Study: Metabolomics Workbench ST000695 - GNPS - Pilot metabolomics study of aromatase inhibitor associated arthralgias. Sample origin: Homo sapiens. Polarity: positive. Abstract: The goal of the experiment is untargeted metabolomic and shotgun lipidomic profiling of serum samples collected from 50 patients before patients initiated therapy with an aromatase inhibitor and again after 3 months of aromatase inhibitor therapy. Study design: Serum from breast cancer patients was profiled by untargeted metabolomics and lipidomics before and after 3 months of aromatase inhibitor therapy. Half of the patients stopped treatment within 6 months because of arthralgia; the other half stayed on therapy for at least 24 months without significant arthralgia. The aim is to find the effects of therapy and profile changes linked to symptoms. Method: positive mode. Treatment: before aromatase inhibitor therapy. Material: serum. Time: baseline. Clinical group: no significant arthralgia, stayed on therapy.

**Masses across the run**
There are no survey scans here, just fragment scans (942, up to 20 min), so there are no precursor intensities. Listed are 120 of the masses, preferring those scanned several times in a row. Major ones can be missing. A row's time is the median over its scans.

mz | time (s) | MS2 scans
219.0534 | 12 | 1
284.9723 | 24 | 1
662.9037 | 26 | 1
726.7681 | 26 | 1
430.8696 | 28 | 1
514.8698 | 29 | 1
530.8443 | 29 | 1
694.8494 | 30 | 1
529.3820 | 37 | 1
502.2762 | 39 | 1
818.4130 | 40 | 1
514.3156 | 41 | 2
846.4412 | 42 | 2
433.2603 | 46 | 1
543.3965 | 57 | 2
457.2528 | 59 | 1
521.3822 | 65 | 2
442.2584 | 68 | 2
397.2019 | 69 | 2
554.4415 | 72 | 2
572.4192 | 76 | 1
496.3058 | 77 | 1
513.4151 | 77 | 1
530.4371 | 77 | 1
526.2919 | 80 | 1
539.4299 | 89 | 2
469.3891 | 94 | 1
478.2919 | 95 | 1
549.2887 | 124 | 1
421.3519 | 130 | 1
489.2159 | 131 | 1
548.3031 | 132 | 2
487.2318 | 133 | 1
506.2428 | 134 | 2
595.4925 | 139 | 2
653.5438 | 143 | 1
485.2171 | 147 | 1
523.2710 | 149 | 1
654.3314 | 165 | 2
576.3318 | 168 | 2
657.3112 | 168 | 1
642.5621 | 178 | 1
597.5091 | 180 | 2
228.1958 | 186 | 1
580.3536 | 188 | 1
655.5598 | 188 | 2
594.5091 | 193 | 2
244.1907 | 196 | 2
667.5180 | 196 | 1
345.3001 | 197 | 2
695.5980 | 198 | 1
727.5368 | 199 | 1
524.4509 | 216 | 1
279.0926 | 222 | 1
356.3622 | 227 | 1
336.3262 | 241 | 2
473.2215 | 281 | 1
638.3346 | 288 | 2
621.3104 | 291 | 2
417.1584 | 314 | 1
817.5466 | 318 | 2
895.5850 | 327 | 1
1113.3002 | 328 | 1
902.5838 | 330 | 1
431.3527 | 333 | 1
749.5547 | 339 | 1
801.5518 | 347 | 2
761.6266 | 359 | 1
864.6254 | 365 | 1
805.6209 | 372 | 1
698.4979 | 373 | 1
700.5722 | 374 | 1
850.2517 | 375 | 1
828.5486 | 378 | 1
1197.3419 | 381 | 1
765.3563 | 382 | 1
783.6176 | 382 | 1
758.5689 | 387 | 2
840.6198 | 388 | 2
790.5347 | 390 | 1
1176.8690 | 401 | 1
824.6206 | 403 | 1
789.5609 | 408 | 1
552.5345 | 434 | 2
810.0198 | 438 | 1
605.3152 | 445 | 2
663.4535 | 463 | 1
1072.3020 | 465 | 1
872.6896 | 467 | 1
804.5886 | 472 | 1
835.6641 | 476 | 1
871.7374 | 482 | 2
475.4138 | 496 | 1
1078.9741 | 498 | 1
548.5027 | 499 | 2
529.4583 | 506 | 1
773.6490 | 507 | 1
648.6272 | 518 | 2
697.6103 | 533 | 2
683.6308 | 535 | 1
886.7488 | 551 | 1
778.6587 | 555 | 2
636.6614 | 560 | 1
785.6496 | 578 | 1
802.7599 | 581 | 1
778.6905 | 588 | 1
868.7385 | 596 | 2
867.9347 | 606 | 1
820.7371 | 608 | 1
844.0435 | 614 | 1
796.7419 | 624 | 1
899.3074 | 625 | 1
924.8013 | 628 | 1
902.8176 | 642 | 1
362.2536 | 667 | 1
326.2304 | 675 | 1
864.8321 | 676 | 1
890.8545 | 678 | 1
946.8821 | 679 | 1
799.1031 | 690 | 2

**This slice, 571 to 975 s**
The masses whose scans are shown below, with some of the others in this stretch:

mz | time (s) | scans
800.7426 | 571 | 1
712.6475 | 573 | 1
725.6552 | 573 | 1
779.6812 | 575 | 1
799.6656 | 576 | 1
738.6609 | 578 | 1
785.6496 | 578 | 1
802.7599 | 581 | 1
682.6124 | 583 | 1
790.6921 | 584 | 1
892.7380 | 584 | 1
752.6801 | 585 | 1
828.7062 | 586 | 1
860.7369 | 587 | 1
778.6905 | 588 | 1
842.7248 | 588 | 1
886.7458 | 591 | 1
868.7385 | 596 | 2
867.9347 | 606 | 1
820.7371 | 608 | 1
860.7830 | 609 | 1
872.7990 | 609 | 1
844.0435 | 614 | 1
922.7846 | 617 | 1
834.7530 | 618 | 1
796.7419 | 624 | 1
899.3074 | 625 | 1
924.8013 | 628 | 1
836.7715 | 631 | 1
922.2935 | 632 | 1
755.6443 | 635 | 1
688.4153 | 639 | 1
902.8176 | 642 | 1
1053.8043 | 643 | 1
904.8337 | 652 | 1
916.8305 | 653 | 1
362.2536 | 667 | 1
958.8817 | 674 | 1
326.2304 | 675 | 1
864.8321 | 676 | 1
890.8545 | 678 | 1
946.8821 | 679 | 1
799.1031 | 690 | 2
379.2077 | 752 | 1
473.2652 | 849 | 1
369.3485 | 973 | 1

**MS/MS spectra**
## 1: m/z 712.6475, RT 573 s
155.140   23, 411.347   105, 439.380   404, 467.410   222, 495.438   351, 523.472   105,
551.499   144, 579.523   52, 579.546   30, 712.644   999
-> [M+NH4]+ of TG 40:0, C43H82O6 (rule-based lipid annotation). Sum composition; the individual chains are not resolved.

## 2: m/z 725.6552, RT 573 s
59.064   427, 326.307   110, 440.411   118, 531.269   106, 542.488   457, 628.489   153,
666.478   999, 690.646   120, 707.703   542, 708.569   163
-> Tentative composition C47H85N2O3+. This ion alone may not settle the call.

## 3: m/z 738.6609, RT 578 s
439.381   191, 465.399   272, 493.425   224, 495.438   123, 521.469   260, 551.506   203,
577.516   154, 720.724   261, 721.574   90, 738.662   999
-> Composition C45H88NO6+; not identified further.

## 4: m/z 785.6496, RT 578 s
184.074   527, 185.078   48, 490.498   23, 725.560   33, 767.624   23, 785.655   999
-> Level 3: SM 40:2;O2 | C45H89N2O6P | [M+H]+. Only the total of carbons and double bonds is known.

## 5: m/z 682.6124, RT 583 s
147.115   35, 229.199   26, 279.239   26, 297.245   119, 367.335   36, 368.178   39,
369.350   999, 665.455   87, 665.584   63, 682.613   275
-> [M+NH4]+ of CE 18:2;O, C45H76O3.

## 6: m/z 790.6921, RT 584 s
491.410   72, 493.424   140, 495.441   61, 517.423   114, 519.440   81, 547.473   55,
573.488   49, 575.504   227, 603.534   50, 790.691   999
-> Lipid: TG 46:3 (C49H88O6, [M+NH4]+). Sum composition; the individual chains are not resolved.

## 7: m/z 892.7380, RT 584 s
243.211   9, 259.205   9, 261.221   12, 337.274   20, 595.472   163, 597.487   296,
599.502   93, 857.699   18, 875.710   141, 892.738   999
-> [M+NH4]+ of TG 54:8, C57H94O6 (rule-based lipid annotation). Sum composition; the individual chains are not resolved.

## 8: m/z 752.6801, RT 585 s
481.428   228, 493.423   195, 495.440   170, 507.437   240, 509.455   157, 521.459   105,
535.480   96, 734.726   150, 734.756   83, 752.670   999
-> Level 3: TG 43:1 | C46H86O6 | [M+NH4]+. Sum composition; the individual chains are not resolved.

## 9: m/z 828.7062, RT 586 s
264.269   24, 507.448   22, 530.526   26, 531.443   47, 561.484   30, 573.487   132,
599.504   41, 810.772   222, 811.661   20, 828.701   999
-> triacylglycerol; TG 49:5; C52H90O6; [M+NH4]+.

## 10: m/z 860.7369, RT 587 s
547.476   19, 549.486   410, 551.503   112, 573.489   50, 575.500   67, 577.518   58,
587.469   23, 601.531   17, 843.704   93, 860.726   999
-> Ion C53H98NO7+, likely [M+NH4]+ of C53H94O7; structure open.

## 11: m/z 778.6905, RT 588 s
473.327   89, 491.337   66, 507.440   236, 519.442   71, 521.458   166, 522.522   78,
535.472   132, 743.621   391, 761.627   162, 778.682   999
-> triacylglycerol; TG 45:2; C48H88O6; [M+NH4]+.

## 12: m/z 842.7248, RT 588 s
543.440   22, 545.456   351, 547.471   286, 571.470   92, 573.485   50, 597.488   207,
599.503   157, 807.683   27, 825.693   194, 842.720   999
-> triacylglycerol; TG 50:5; C53H92O6; [M+NH4]+.

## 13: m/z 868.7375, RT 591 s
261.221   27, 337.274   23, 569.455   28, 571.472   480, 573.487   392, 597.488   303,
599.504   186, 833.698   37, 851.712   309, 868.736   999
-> [M+NH4]+ of TG 52:6, C55H94O6 (rule-based lipid annotation). Sum composition; the individual chains are not resolved.

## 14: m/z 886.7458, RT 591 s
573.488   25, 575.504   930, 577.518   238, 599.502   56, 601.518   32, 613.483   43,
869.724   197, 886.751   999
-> Tentative composition C55H100NO7+.

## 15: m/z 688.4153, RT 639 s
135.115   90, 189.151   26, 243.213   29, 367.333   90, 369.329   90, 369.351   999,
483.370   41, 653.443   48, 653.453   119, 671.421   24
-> Candidate ion formulas, none certain: C33H64NNaO10P+ 0.24.

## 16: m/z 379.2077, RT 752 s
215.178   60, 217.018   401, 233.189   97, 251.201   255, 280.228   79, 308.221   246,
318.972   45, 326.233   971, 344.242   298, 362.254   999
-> Tentative composition C16H31N2O8+. This spectrum alone may not be enough to confirm it. Much of the strong signal is not assigned to this ion.

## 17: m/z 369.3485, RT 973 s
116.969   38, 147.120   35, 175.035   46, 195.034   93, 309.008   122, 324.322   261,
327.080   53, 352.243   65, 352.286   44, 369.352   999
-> No confident match or formula.

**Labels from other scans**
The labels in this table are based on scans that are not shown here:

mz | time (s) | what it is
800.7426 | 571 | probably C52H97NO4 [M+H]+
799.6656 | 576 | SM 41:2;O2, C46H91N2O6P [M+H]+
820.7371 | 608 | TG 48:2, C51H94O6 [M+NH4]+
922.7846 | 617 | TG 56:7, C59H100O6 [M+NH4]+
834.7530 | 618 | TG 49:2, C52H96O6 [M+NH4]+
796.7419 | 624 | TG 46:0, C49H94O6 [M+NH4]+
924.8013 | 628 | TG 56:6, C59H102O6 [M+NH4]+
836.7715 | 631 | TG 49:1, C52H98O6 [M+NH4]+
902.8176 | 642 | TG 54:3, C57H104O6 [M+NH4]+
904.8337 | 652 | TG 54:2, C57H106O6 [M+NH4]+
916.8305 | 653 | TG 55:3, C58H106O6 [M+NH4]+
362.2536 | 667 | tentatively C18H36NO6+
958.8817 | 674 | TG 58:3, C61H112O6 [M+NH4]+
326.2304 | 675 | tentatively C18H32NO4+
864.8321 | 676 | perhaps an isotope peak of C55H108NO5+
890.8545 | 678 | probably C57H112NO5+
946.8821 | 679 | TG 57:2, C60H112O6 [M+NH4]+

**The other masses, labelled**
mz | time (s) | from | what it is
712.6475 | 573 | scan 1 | TG 40:0, C43H82O6 [M+NH4]+
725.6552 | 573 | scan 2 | tentatively C47H85N2O3+
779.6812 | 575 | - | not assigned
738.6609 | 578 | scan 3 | probably C45H88NO6+
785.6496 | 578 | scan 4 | SM 40:2;O2, C45H89N2O6P [M+H]+
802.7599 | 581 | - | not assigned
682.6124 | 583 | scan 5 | CE 18:2;O, C45H76O3 [M+NH4]+
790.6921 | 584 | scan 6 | TG 46:3, C49H88O6 [M+NH4]+
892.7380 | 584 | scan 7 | TG 54:8, C57H94O6 [M+NH4]+
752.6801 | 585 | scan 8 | TG 43:1, C46H86O6 [M+NH4]+
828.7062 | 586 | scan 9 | TG 49:5, C52H90O6 [M+NH4]+
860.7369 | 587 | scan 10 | probably C53H94O7 [M+NH4]+
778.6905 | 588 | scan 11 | TG 45:2, C48H88O6 [M+NH4]+
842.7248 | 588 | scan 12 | TG 50:5, C53H92O6 [M+NH4]+
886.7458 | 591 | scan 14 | tentatively C55H100NO7+
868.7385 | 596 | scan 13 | TG 52:6, C55H94O6 [M+NH4]+
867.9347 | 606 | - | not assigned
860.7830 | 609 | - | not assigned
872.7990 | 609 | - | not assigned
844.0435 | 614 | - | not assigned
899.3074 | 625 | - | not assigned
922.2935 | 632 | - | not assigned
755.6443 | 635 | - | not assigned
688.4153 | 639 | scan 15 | not assigned
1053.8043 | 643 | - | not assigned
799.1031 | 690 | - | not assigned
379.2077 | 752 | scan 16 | tentatively C16H31N2O8+ (the spectrum may be mixed)
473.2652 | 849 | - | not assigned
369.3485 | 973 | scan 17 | not assigned